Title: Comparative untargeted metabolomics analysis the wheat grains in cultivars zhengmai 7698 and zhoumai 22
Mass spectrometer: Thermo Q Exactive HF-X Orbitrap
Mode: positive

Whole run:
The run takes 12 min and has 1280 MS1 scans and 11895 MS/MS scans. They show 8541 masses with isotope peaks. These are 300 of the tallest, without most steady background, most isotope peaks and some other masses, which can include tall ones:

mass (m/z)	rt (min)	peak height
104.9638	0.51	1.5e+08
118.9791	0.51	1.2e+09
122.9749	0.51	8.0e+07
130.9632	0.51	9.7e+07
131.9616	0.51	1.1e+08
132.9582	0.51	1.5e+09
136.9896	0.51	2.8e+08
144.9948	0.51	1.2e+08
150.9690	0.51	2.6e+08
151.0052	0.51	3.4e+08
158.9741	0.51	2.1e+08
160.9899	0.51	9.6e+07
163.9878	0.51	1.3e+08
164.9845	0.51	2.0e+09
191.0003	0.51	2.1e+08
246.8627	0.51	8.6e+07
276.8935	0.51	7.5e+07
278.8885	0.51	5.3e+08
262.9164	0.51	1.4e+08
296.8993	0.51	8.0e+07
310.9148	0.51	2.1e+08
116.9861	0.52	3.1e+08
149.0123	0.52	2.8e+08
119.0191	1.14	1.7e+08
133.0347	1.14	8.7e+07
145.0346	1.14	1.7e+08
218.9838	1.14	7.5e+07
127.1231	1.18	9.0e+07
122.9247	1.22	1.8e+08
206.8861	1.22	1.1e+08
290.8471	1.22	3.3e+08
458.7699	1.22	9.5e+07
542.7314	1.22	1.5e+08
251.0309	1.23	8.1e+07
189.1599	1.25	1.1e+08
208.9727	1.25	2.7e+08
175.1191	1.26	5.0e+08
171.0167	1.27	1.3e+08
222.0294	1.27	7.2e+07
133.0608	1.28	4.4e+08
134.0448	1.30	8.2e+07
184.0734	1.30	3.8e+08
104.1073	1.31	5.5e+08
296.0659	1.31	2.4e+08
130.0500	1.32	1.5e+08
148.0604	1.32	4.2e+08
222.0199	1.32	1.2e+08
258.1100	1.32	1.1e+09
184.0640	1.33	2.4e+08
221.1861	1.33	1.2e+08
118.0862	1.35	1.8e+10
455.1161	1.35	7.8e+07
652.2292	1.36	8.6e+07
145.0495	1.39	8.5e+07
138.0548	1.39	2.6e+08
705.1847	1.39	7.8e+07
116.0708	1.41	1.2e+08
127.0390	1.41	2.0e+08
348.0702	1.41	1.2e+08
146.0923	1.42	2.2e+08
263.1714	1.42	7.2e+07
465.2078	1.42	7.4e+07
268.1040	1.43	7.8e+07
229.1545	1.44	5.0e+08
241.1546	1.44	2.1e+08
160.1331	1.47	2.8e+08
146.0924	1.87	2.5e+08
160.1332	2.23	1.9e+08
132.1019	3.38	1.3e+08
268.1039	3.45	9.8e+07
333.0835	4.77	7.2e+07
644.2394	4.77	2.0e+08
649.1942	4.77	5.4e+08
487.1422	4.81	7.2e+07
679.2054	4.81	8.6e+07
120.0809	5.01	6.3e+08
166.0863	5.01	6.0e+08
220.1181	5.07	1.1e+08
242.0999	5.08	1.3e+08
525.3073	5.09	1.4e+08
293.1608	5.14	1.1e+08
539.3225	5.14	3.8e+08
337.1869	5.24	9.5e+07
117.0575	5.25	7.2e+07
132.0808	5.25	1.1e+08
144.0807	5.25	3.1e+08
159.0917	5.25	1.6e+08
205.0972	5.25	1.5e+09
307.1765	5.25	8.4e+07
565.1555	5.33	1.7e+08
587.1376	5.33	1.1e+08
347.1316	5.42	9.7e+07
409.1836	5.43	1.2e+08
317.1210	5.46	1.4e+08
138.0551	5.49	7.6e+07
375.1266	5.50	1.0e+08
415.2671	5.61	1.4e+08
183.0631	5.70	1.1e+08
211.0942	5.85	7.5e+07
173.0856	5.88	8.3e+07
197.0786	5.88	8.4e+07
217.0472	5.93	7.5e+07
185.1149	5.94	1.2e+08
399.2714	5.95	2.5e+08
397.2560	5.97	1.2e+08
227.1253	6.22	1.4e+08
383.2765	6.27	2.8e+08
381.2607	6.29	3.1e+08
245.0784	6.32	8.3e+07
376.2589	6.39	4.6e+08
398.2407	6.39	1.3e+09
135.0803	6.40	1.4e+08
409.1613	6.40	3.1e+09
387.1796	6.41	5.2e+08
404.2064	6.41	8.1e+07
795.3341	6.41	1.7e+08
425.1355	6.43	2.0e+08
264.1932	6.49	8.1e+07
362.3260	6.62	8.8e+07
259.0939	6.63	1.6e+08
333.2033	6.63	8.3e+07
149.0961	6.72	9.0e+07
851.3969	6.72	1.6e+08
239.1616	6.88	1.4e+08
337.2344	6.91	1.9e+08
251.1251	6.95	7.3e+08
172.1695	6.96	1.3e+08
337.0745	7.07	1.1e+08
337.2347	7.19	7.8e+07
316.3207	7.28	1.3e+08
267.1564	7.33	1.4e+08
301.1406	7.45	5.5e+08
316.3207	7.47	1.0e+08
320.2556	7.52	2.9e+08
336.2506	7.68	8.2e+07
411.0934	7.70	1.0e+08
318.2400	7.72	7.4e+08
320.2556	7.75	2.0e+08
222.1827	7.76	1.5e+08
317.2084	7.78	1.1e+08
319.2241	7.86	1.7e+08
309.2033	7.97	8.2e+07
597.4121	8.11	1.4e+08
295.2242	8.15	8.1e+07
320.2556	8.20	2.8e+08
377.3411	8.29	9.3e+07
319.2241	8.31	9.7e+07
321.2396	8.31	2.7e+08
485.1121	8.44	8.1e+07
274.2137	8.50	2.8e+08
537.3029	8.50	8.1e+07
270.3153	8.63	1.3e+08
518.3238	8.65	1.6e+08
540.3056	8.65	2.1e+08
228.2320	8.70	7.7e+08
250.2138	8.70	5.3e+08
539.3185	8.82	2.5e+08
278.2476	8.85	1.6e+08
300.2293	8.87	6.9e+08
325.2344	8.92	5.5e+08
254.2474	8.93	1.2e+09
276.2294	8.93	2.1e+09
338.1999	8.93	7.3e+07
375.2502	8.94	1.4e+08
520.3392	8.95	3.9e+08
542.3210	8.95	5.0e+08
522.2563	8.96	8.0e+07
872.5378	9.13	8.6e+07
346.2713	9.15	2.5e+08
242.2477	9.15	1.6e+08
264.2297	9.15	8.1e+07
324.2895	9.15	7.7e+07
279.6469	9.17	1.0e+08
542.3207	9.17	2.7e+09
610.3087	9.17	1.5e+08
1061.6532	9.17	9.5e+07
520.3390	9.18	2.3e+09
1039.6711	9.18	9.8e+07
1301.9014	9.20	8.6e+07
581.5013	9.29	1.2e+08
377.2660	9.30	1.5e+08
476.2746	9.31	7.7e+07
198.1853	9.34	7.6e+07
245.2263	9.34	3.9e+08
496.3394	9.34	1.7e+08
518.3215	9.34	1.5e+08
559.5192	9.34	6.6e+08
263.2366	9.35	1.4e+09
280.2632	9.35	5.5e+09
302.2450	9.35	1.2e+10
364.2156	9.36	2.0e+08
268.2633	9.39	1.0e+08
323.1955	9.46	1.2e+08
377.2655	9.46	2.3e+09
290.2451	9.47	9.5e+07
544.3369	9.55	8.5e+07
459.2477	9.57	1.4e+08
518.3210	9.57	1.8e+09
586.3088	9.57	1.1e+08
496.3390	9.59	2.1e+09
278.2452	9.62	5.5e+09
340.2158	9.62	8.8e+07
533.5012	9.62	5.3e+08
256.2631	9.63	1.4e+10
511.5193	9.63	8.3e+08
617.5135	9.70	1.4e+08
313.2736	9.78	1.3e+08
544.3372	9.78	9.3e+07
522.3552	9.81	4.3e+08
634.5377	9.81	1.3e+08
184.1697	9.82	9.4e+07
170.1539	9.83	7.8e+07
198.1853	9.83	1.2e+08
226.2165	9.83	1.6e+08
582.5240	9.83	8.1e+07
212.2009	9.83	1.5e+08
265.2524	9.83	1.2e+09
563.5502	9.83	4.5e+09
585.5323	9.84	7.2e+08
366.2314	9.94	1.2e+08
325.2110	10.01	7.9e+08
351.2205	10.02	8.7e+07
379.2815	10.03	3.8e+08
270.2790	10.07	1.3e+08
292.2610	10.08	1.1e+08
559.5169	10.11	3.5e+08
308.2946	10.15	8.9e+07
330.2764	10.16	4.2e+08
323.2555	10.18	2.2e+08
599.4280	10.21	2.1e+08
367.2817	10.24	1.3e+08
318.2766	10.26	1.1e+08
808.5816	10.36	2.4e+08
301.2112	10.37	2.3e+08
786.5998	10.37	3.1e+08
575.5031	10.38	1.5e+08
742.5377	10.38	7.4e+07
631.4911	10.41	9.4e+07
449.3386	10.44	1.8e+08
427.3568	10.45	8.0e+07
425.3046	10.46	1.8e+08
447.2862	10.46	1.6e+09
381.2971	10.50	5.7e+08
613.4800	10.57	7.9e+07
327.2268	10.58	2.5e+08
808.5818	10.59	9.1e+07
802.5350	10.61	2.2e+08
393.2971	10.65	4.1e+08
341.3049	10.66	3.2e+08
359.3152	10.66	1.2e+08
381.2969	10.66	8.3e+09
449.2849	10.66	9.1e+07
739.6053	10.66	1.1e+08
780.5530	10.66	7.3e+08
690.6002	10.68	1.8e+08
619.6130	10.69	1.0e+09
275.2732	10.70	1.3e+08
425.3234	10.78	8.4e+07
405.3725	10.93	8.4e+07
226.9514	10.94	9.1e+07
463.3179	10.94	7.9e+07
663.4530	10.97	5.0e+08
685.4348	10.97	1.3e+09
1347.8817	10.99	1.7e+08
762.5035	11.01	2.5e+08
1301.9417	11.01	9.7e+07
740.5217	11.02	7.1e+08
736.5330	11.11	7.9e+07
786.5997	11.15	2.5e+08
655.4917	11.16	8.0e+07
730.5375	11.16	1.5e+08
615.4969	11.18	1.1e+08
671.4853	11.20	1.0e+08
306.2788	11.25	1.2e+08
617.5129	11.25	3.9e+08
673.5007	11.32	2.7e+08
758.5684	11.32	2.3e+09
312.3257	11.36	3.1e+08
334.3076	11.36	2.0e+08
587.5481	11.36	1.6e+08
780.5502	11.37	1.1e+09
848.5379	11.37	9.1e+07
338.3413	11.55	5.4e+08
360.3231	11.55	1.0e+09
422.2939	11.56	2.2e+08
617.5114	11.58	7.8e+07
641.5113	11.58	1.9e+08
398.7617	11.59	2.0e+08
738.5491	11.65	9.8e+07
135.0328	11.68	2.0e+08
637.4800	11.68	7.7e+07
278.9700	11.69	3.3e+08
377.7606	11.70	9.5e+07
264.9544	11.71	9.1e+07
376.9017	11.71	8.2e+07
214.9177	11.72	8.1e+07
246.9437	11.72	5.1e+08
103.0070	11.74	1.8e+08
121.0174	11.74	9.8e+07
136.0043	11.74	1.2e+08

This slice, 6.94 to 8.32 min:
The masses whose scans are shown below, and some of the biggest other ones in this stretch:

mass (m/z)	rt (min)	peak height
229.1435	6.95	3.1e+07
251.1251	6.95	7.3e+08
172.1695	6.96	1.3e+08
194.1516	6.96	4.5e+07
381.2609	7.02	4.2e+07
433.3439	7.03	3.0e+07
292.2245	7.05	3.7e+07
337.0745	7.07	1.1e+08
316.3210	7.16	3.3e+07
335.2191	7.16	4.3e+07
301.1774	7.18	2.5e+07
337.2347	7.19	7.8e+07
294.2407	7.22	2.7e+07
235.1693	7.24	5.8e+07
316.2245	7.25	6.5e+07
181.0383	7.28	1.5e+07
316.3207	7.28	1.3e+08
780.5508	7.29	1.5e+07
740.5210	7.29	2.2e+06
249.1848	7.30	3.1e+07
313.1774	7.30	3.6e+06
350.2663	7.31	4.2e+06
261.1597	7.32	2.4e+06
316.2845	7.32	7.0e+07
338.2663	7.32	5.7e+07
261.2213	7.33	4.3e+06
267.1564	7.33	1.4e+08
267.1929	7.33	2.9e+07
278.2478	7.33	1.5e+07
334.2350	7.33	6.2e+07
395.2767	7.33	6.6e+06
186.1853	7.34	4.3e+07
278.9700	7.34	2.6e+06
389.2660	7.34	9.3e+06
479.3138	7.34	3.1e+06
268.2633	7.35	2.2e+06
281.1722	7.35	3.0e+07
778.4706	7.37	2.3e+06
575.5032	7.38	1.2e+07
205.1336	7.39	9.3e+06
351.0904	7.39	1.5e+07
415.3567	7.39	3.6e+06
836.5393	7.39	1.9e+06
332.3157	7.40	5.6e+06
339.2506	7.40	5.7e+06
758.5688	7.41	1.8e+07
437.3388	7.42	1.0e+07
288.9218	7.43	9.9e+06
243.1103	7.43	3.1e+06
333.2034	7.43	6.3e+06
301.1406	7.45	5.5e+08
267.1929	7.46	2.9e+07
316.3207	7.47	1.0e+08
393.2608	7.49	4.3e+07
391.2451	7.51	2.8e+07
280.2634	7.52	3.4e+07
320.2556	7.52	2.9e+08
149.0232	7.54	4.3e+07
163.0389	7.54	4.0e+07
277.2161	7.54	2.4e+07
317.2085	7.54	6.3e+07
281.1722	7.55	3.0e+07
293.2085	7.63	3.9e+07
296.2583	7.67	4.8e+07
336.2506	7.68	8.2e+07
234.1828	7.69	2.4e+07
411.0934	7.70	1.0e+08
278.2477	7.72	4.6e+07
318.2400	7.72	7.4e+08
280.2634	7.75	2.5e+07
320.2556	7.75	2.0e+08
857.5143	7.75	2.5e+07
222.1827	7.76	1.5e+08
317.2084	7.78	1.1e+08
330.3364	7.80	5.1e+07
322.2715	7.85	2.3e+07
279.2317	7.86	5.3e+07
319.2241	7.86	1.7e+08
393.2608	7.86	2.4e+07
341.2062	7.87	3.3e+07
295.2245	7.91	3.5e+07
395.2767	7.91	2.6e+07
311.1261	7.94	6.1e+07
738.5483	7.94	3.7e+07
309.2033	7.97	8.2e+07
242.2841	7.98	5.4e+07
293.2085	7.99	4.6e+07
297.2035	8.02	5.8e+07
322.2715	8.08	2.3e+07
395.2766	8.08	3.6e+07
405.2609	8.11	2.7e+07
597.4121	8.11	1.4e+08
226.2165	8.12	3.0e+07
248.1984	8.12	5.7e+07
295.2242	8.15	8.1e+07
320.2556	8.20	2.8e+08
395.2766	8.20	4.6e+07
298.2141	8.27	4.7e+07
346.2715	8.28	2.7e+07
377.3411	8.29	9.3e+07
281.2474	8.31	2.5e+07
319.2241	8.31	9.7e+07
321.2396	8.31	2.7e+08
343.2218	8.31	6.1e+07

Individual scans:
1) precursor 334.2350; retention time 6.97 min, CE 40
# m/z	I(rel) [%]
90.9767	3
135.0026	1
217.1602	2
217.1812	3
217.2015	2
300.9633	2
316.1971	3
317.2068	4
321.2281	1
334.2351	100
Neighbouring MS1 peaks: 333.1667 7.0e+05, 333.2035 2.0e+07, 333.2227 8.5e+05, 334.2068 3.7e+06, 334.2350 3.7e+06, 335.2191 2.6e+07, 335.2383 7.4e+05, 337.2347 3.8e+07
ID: Ion formula probably C18H33NNaO3+. A better scan would help confirm this. The spectrum may be mixed.

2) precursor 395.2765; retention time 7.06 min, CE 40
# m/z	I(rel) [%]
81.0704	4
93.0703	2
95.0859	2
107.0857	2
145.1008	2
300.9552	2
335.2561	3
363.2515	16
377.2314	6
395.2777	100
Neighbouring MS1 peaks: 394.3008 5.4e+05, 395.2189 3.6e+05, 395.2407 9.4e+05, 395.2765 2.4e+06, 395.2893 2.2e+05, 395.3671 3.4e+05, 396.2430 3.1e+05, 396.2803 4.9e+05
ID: Losses from the precursor: CH4O to 363.2515, C2H4O2 to 335.2561. Low-mass fragments fit 145.1008 C11H13+, 107.0857 C8H11+, 95.0859 C7H11+, 93.0703 C7H9+, 81.0704 C6H9+.

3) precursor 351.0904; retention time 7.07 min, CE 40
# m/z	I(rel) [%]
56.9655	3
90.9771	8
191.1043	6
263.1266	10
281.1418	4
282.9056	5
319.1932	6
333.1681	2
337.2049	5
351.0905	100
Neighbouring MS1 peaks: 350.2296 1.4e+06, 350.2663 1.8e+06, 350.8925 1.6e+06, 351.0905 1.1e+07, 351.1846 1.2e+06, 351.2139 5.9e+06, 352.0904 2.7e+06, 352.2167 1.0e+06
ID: Not annotated.

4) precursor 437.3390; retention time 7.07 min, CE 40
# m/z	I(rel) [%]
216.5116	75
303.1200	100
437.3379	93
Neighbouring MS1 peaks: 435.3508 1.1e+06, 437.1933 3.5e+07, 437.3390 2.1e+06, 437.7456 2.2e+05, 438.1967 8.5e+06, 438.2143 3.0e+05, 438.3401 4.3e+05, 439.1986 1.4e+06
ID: The ion is C28H46NaO2+. Another ion of the same compound would help confirm this. The spectrum may be mixed.

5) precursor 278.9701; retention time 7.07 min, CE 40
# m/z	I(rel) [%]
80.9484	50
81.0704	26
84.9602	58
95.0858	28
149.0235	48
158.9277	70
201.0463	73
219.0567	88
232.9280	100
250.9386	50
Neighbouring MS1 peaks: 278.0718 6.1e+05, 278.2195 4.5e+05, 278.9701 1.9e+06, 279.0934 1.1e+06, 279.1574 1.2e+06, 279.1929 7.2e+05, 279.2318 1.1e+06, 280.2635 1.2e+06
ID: Losses from the precursor: C2H4 to 250.9386, C2H6O to 232.9280. The spectrum may be mixed.

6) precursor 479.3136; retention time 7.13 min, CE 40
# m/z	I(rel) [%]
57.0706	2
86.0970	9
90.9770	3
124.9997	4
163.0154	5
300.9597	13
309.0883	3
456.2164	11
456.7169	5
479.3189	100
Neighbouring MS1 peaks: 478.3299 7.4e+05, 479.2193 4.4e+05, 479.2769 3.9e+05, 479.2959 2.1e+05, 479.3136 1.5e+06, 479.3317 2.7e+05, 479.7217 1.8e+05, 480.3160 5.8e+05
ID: Low-mass fragments fit 86.0970 C5H12N+, 57.0706 C4H9+. Possible markers: 86.0970 (leucine or isoleucine immonium). The spectrum may be mixed.

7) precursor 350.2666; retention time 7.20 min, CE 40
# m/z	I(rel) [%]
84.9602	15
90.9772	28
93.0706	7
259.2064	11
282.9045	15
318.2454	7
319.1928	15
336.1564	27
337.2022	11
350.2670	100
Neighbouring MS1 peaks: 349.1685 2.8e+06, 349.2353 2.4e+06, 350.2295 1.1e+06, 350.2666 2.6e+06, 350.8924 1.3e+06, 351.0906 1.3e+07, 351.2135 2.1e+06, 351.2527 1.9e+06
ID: Ion formula probably C19H37NNaO3+. Another ion of the same compound would help confirm this. The spectrum may be mixed.

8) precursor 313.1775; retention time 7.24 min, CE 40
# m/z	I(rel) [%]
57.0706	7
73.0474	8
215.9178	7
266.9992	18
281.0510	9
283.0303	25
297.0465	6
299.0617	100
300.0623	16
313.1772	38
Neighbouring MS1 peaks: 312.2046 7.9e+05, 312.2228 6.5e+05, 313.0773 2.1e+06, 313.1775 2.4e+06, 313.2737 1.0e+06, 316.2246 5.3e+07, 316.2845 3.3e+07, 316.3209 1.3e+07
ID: Reads as siloxane background ion. The spectrum may be mixed.

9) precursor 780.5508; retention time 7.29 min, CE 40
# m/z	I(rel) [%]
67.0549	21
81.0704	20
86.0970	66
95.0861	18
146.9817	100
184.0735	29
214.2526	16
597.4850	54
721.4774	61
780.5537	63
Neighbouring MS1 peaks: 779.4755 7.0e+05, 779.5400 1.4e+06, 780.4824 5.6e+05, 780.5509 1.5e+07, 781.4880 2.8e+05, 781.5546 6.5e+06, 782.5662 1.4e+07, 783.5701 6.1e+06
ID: The ion is C42H80NNaO8P+. Class: Glycerophospholipids.
Peaks:
- 780.5537 = C42H80NNaO8P+ precursor
- 721.4774 = C39H71NaO8P+ (C3H9N lost)
- 214.2526 = C14H32N+
- 146.9817 = C2H5NaO4P+
- 95.0861 = C7H11+
- 86.0970 = C5H12N+
- 81.0704 = C6H9+
- 67.0549 = C5H7+

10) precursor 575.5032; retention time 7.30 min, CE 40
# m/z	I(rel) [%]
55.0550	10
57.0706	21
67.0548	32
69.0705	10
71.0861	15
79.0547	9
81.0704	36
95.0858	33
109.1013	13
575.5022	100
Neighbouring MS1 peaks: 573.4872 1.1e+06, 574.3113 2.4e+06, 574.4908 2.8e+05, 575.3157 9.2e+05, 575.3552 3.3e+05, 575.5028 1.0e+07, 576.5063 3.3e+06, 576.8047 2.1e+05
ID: Likely formula C37H68O5 ([M+H-H2O]+, ion C37H67O4+). Class: Glycerolipids.
Peaks:
- 575.5022 = C37H67O4+ precursor
- 109.1013 = C8H13+
- 95.0858 = C7H11+
- 81.0704 = C6H9+
- 79.0547 = C6H7+
- 71.0861 = C5H11+
- 69.0705 = C5H9+
- 67.0548 = C5H7+
- 57.0706 = C4H9+
- 55.0550 = C4H7+

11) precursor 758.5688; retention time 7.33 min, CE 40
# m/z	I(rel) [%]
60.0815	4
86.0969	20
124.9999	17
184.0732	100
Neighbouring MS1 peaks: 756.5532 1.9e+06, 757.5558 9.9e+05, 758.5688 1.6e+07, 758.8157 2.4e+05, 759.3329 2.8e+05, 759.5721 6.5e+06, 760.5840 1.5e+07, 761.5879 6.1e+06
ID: Level 3: PC 34:2 | C42H80NO8P | [M+H]+.
Peaks:
- 184.0732 = C5H15NO4P+
- 124.9999 = C2H6O4P+
- 86.0969 = C5H12N+
- 60.0815 = C3H10N+

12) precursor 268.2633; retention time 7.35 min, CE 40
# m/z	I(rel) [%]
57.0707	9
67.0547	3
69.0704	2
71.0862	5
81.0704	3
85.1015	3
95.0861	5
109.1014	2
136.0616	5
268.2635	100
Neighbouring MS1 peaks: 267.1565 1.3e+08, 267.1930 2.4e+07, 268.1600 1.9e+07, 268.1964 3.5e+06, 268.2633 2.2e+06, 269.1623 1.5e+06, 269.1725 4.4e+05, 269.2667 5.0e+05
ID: The ion is C17H34NO+.
Peaks:
- 268.2635 = C17H34NO+ precursor
- 109.1014 = C8H13+
- 95.0861 = C7H11+
- 85.1015 = C6H13+
- 81.0704 = C6H9+
- 71.0862 = C5H11+
- 69.0704 = C5H9+
- 67.0547 = C5H7+
- 57.0707 = C4H9+

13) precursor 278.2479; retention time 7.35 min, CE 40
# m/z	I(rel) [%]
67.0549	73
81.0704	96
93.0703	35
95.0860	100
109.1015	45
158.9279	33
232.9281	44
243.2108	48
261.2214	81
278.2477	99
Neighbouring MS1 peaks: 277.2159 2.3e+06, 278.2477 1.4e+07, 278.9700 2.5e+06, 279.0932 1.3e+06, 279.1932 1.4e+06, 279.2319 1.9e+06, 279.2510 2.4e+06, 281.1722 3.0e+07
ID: The ion is C18H32NO+.
Peaks:
- 278.2477 = C18H32NO+ precursor
- 261.2214 = C18H29O+ (NH3 lost)
- 243.2108 = C18H27+ (H2O + NH3 lost)
- 109.1015 = C8H13+
- 95.0860 = C7H11+
- 93.0703 = C7H9+
- 81.0704 = C6H9+
- 67.0549 = C5H7+

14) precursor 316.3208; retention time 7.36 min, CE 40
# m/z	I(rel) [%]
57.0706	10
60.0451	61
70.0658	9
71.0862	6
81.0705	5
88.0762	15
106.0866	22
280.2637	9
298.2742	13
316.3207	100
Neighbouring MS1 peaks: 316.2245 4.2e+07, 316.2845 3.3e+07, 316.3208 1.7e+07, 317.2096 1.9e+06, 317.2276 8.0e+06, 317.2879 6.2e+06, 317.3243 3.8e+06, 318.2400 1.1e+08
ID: The ion is C19H42NO2+.
Peaks:
- 316.3207 = C19H42NO2+ precursor
- 106.0866 = C4H12NO2+
- 88.0762 = C4H10NO+
- 81.0705 = C6H9+
- 71.0862 = C5H11+
- 70.0658 = C4H8N+
- 60.0451 = C2H6NO+
- 57.0706 = C4H9+
Ranked candidates for C19H41NO2 [M+H]+:
- 2-[2-hydroxyethyl(pentadecyl)amino]ethanol, CCCCCCCCCCCCCCCN(CCO)CCO (0.45)
- none of these (0.55)

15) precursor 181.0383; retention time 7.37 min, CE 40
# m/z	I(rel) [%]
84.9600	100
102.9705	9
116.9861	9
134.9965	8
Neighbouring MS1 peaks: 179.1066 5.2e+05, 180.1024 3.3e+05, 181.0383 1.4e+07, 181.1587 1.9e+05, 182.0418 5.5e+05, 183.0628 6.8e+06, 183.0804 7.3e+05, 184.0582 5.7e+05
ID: Reads as inorganic or metal-containing ion.

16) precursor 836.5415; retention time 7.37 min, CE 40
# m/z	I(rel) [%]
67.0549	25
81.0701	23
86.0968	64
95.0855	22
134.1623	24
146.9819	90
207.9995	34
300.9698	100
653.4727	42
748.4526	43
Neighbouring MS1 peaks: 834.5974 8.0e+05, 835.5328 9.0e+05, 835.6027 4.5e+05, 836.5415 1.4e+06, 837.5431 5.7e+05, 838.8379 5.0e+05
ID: Ion formula probably C44H80NNaO10P+. Class: Glycerophospholipids.
Peaks:
- 748.4526 = C39H68NNaO9P+ (C5H12O lost)
- 653.4727 = C41H66O4P+
- 207.9995 = C3H8NNaO6P+
- 146.9819 = C2H5NaO4P+
- 95.0855 = C7H11+
- 86.0968 = C5H12N+
- 81.0701 = C6H9+
- 67.0549 = C5H7+

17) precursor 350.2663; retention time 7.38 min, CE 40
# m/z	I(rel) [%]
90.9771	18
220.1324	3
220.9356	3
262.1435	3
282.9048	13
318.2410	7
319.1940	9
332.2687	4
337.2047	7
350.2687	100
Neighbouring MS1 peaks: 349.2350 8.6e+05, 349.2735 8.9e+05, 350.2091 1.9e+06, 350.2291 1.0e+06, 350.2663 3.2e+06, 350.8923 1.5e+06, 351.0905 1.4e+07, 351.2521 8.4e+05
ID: Ion formula probably C19H37NNaO3+. Another ion of the same compound would help confirm this. The spectrum may be mixed.

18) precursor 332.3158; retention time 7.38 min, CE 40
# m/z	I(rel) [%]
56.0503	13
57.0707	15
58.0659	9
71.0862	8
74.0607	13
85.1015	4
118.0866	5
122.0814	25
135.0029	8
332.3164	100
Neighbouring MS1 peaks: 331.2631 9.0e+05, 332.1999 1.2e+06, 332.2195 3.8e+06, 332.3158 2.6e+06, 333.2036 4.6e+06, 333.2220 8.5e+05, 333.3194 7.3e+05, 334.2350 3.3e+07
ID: The ion is C19H42NO3+. Class: Organonitrogen compounds.
Peaks:
- 332.3164 = C19H42NO3+ precursor
- 122.0814 = C4H12NO3+
- 118.0866 = C5H12NO2+
- 85.1015 = C6H13+
- 74.0607 = C3H8NO+
- 71.0862 = C5H11+
- 58.0659 = C3H8N+
- 57.0707 = C4H9+
- 56.0503 = C3H6N+
Ranked candidates for C19H42NO3 [M]+:
- CCCCCCCCCCCCCCC[N+](O)(CCO)CCO (in silico) (0.15)
- none of these (0.85)

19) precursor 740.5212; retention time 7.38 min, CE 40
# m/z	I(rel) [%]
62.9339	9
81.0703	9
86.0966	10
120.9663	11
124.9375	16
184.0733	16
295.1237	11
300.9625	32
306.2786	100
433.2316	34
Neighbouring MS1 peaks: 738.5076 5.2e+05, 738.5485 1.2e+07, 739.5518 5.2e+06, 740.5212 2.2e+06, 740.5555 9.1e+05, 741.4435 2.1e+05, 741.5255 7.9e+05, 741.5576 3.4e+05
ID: Tentatively LNAPE 18:2/N-18:2, CCCCCC=CCC=CCCCCCCCC(=O)NCCOP(=O)(O)OCC(O)COC(=O)CCCCCCCC=CCC=CCCCCC or a related isomer (C41H74NO8P, [M+H]+). Class: Glycerophospholipids.
Peaks:
- 306.2786 = C20H36NO+
- 184.0733 = C5H15NO4P+
- 86.0966 = C5H12N+
- 81.0703 = C6H9+
Ranked candidates for C41H74NO8P [M+H]+:
- LNAPE 18:2/N-18:2, CCCCCC=CCC=CCCCCCCCC(=O)NCCOP(=O)(O)OCC(O)COC(=O)CCCCCCCC=CCC=CCCCCC (0.16)
- none of these (0.84)

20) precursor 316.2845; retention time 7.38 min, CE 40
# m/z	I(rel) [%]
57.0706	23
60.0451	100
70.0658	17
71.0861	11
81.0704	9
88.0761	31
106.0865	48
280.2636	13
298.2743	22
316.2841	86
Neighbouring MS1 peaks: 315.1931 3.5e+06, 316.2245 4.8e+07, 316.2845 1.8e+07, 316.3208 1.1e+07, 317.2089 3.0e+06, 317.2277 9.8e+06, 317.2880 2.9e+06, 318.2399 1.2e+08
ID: Likely formula C18H37NO3 ([M+H]+, ion C18H38NO3+). The spectrum may be mixed.
Peaks:
- 316.2841 = C18H38NO3+ precursor
- 298.2743 = C18H36NO2+ (H2O lost)
- 280.2636 = C18H34NO+ (2 H2O lost)
- 106.0865 = C4H12NO2+
- 88.0761 = C4H10NO+
- 81.0704 = C6H9+
- 71.0861 = C5H11+
- 70.0658 = C4H8N+
- 60.0451 = C2H6NO+
- 57.0706 = C4H9+
Ranked candidates for C18H37NO3 [M+H]+:
- 2-(hydroxymethyl)-5-tridecylpyrrolidine-3,4-diol, CCCCCCCCCCCCCC1NC(CO)C(O)C1O (0.10)
- none of these (0.90)

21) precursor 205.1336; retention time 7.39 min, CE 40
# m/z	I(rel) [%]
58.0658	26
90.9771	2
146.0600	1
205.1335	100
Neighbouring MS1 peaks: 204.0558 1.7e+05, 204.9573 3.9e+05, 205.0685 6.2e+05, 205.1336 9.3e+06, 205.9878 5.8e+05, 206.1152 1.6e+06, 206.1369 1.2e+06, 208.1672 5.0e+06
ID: Likely formula C12H16N2O ([M+H]+, ion C12H17N2O+).
Peaks:
- 205.1335 = C12H17N2O+ precursor
- 146.0600 = C9H8NO+ (C3H9N lost)
- 58.0658 = C3H8N+
Ranked candidates for C12H16N2O [M+H]+:
- N-Methylcytisine, CN1CC2CC(C1)c1cccc(=O)n1C2 (0.49)
- none of these (0.51)

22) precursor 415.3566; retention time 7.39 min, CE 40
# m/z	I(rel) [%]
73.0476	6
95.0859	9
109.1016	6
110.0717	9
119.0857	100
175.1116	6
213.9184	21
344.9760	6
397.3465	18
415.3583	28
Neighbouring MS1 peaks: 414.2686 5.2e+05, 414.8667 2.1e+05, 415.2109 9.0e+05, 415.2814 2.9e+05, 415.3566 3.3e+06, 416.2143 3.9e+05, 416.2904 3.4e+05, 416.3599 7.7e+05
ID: The ion is C28H47O2+.
Peaks:
- 415.3583 = C28H47O2+ precursor
- 397.3465 = C28H45O+ (H2O lost)
- 175.1116 = C12H15O+
- 119.0857 = C9H11+
- 109.1016 = C8H13+
- 95.0859 = C7H11+

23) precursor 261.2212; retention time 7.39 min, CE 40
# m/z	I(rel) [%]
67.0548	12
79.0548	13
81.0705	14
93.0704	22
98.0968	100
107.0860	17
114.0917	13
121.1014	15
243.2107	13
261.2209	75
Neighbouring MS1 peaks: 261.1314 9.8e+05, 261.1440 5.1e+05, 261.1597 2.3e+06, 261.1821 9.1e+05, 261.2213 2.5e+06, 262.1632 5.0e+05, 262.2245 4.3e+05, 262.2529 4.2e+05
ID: The ion is C18H29O+. The spectrum may be mixed.
Peaks:
- 261.2209 = C18H29O+ precursor
- 243.2107 = C18H27+ (H2O lost)
- 121.1014 = C9H13+
- 107.0860 = C8H11+
- 93.0704 = C7H9+
- 81.0705 = C6H9+
- 79.0548 = C6H7+
- 67.0548 = C5H7+

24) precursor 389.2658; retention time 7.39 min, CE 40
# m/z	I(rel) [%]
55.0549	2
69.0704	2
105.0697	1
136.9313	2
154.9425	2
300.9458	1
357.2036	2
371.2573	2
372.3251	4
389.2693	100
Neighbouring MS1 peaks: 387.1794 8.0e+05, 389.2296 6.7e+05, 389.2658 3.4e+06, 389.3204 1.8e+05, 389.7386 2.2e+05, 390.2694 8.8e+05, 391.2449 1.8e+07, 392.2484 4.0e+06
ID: Losses from the precursor: H2O to 371.2573. Low-mass fragments fit 105.0697 C8H9+, 69.0704 C5H9+, 55.0549 C4H7+.

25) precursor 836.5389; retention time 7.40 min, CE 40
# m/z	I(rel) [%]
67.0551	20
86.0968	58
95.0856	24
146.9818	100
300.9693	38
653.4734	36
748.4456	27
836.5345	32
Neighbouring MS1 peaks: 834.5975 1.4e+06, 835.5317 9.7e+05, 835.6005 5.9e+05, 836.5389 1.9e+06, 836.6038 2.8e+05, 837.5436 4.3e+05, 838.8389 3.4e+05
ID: Likely formula C44H80NO10P ([M+Na]+, ion C44H80NNaO10P+). Class: Glycerophospholipids.
Peaks:
- 836.5345 = C44H80NNaO10P+ precursor
- 653.4734 = C41H66O4P+
- 146.9818 = C2H5NaO4P+
- 95.0856 = C7H11+
- 86.0968 = C5H12N+
- 67.0551 = C5H7+

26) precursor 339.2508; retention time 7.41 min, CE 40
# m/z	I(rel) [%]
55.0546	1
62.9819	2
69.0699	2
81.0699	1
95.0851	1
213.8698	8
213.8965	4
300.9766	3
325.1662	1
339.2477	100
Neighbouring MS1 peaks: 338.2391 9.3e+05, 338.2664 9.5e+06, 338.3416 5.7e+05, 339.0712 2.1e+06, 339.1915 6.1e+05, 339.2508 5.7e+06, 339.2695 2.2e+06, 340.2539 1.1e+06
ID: Low-mass fragments fit 95.0851 C7H11+, 81.0699 C6H9+, 69.0699 C5H9+, 55.0546 C4H7+.

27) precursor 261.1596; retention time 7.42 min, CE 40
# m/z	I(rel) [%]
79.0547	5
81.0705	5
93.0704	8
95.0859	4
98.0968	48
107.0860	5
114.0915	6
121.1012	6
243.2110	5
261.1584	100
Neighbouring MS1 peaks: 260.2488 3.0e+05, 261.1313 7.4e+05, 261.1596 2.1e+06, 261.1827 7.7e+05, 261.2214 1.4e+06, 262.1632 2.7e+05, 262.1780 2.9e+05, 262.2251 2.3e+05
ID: Tentative formulas, best first: C15H21N2O2+ 0.66. If right, neutral C15H20N2O2, [M+H]+. Under C15H21N2O2+: assigned product ions: 121.1012 C9H13+, 114.0915 C6H12NO+, 107.0860 C8H11+, 98.0968 C6H12N+, 95.0859 C7H11+, 93.0704 C7H9+, 81.0705 C6H9+, 79.0547 C6H7+. The spectrum may be mixed.

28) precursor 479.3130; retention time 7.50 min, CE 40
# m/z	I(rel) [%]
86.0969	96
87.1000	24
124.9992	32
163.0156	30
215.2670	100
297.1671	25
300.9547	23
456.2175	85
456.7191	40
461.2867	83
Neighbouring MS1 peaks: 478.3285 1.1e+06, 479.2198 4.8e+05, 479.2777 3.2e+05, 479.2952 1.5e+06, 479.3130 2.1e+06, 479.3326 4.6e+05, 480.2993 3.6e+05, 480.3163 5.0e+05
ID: Low-mass fragments fit 86.0969 C5H12N+. The spectrum may be mixed.

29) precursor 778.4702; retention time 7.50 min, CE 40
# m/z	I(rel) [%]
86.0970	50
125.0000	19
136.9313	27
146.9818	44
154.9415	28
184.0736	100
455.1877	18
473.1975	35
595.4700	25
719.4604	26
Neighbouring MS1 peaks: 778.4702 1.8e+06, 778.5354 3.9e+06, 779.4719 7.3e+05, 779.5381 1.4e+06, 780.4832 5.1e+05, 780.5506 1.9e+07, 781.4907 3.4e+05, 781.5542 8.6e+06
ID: Low-mass fragments fit 86.0970 C5H12N+. The spectrum may be mixed.

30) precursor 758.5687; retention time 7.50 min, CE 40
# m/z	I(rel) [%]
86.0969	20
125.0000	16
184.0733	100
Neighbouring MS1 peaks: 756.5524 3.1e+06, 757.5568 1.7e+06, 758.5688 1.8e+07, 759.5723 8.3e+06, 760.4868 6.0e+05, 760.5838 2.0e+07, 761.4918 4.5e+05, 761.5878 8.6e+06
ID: Level 3: PC 34:2 | C42H80NO8P | [M+H]+.
Peaks:
- 184.0733 = C5H15NO4P+
- 125.0000 = C2H6O4P+
- 86.0969 = C5H12N+

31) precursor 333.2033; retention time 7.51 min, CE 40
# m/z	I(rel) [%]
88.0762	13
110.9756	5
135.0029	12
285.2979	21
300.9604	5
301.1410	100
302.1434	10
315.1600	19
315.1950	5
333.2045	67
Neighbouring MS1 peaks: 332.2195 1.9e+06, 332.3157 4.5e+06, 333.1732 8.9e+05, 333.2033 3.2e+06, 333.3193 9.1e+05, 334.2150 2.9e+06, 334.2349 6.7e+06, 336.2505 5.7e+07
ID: Ion formula probably C18H30NaO4+. The call may need more than this one scan.

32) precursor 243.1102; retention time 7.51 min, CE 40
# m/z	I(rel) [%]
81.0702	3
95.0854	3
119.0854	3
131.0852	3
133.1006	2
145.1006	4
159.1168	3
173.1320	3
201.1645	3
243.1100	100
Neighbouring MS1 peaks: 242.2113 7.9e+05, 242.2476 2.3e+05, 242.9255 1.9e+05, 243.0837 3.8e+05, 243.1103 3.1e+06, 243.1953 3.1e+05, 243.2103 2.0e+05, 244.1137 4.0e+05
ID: Tentatively O=c1cccc2n1CC1CC2CN(CO)C1 (C12H16N2O2, [M+Na]+). Another ion of the same compound would help confirm this.
Peaks:
- 243.1100 = C12H16N2NaO2+ precursor
- 159.1168 = C12H15+ (HN2NaO2 lost)
- 145.1006 = C11H13+ (CH3N2NaO2 lost)
- 133.1006 = C10H13+
- 131.0852 = C10H11+
- 119.0854 = C9H11+
- 95.0854 = C7H11+
- 81.0702 = C6H9+

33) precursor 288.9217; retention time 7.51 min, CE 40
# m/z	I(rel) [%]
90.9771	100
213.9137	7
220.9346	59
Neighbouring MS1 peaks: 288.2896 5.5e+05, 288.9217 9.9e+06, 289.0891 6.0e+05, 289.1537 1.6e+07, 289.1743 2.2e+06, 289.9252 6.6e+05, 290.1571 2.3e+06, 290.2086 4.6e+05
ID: Reads as inorganic or metal-containing ion. The spectrum may be mixed.

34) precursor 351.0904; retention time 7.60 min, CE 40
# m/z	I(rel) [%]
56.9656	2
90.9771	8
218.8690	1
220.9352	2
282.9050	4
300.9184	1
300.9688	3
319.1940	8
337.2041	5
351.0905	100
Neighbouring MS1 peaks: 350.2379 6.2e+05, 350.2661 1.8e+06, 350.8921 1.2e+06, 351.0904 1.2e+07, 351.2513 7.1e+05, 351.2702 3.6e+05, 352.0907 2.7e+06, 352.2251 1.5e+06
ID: Unassigned.

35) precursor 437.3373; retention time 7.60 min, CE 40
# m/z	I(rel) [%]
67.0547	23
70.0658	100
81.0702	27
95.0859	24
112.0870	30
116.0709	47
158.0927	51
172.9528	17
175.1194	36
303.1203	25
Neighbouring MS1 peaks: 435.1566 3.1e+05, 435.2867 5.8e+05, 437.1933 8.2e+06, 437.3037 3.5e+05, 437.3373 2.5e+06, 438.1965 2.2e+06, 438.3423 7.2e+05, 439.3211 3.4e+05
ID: Low-mass fragments fit 158.0927 C6H12N3O2+, 116.0709 C5H10NO2+, 112.0870 C5H10N3+, 95.0859 C7H11+, 81.0702 C6H9+, 70.0658 C4H8N+, 67.0547 C5H7+. Possible markers: 70.0658 (proline immonium). The spectrum may be mixed.

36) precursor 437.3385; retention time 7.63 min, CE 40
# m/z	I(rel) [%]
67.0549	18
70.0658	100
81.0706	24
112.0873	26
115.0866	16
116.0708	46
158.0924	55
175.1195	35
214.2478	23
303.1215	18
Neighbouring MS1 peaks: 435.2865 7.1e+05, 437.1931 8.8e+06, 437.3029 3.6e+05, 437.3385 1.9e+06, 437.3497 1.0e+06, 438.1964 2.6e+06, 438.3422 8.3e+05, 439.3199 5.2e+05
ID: Low-mass fragments fit 158.0924 C6H12N3O2+, 116.0708 C5H10NO2+, 115.0866 C5H11N2O+, 112.0873 C5H10N3+, 81.0706 C6H9+, 70.0658 C4H8N+, 67.0549 C5H7+. Possible markers: 70.0658 (proline immonium). The spectrum may be mixed.

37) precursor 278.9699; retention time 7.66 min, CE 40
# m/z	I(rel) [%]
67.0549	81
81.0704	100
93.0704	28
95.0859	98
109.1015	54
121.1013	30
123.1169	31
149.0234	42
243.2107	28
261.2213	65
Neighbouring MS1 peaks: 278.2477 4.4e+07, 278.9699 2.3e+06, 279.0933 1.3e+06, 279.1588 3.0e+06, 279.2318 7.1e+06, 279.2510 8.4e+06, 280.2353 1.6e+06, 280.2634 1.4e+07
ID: Low-mass fragments fit 67.0549 C5H7+. The spectrum may be mixed.

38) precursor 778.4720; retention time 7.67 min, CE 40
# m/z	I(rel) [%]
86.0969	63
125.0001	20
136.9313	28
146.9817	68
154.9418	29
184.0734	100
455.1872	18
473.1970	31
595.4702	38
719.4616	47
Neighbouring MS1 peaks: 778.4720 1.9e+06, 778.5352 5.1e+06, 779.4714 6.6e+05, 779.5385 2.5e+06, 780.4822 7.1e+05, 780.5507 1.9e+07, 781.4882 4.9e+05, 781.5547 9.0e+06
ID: Low-mass fragments fit 86.0969 C5H12N+. The spectrum may be mixed.

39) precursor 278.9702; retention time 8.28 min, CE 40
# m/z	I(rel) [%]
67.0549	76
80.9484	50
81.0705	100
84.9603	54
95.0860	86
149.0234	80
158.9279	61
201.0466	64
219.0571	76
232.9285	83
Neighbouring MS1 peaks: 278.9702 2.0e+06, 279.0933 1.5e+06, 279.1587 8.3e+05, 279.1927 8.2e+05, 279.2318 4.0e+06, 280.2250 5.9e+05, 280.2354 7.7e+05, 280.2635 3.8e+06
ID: Losses from the precursor: C2H6O to 232.9285. Low-mass fragments fit 67.0549 C5H7+. The spectrum may be mixed.

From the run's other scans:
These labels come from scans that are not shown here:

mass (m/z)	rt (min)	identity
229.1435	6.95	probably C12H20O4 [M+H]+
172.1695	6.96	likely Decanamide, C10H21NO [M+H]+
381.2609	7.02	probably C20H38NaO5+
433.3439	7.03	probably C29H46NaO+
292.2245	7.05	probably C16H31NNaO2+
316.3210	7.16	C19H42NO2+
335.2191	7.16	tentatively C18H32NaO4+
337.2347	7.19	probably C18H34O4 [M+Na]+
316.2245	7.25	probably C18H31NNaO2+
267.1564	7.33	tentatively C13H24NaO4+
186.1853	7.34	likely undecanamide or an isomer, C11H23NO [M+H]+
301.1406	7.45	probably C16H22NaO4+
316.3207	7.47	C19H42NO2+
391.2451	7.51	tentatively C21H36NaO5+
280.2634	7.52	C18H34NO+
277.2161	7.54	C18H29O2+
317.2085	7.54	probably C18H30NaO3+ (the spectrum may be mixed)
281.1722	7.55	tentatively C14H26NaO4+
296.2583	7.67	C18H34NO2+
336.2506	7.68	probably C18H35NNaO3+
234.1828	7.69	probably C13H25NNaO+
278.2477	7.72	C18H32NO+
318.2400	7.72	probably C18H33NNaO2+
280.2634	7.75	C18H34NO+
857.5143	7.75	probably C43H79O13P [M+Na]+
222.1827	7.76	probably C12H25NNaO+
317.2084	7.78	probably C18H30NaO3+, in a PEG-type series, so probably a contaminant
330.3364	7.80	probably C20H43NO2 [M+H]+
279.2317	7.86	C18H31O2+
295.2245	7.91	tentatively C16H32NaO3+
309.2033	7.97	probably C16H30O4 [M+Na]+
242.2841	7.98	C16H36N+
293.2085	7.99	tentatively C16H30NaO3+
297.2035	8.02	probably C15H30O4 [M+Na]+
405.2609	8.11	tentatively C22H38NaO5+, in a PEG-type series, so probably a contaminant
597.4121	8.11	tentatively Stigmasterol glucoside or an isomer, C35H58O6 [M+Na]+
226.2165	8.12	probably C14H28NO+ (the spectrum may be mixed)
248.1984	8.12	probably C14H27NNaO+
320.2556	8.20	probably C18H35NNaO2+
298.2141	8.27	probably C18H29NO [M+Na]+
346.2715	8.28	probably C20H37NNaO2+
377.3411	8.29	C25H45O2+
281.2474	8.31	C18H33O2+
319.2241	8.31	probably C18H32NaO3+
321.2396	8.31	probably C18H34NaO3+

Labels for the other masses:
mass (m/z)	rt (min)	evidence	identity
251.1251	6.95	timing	probably [M+Na]+ of the molecule that gives 229.1435 (C12H20O4)
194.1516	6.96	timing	probably [M+Na]+ of the molecule that gives 172.1695 (likely Decanamide)
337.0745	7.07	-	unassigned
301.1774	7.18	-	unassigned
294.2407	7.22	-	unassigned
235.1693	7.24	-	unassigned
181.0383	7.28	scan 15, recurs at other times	probably an inorganic or metal-containing ion (perhaps background, or a peak's tail)
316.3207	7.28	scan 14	C19H42NO2+
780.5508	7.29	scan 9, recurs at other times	C42H80NNaO8P+ (perhaps background, or a peak's tail)
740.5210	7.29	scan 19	tentatively LNAPE 18:2/N-18:2 or an isomer, C41H74NO8P [M+H]+
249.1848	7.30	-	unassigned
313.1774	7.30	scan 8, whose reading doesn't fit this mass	unassigned
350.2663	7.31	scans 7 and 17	tentatively C19H37NNaO3+ (the spectrum may be mixed)
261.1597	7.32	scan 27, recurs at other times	unassigned (perhaps background, or a peak's tail)
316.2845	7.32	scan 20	probably C18H37NO3 [M+H]+ (the spectrum may be mixed)
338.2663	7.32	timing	probably [M+Na]+ of the molecule that gives 316.2845 (C18H37NO3)
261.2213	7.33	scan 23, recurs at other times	C18H29O+ (the spectrum may be mixed) (perhaps background, or a peak's tail)
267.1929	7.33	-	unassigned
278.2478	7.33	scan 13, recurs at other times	C18H32NO+ (perhaps background, or a peak's tail)
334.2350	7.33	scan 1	tentatively C18H33NNaO3+ (the spectrum may be mixed)
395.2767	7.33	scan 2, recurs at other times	unassigned (perhaps background, or a peak's tail)
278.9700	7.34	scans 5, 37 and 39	unassigned
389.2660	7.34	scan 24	unassigned
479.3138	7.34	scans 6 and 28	unassigned
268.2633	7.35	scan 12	C17H34NO+
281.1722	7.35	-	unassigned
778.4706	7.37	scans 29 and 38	unassigned
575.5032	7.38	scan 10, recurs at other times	probably C37H68O5 [M+H-H2O]+ (perhaps background, or a peak's tail)
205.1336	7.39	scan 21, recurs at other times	probably C12H16N2O [M+H]+ (perhaps background, or a peak's tail)
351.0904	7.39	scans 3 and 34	unassigned
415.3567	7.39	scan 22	C28H47O2+
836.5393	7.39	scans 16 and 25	probably C44H80NO10P [M+Na]+
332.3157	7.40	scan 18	C19H42NO3+
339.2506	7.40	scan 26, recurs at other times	unassigned (perhaps background, or a peak's tail)
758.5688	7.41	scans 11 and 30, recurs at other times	PC 34:2, C42H80NO8P [M+H]+ (perhaps background, or a peak's tail)
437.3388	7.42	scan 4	probably C28H46NaO2+ (the spectrum may be mixed)
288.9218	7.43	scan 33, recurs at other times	probably an inorganic or metal-containing ion (perhaps background, or a peak's tail)
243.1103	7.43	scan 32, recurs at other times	tentatively O=c1cccc2n1CC1CC2CN(CO)C1, C12H16N2O2 [M+Na]+ (perhaps background, or a peak's tail)
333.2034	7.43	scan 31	tentatively C18H30NaO4+
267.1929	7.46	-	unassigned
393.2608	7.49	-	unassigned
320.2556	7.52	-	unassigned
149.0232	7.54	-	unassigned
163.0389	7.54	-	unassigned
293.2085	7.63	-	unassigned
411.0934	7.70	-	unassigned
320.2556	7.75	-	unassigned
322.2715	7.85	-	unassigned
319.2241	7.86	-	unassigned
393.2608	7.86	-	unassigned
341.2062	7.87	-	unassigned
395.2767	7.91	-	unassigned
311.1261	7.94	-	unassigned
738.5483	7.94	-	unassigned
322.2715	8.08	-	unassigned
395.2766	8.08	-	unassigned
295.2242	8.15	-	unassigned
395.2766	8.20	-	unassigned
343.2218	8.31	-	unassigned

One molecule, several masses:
- At 6.95 min, 2 masses probably come from one molecule, C12H20O4: 229.1435 [M+H]+ and 251.1251 [M+Na]+.
- At 6.96 min, 2 masses probably come from one molecule, likely Decanamide (C10H21NO): 172.1695 [M+H]+ and 194.1516 [M+Na]+.
- At 7.32 min, 2 masses probably come from one molecule, C18H37NO3: 316.2845 [M+H]+ and 338.2663 [M+Na]+.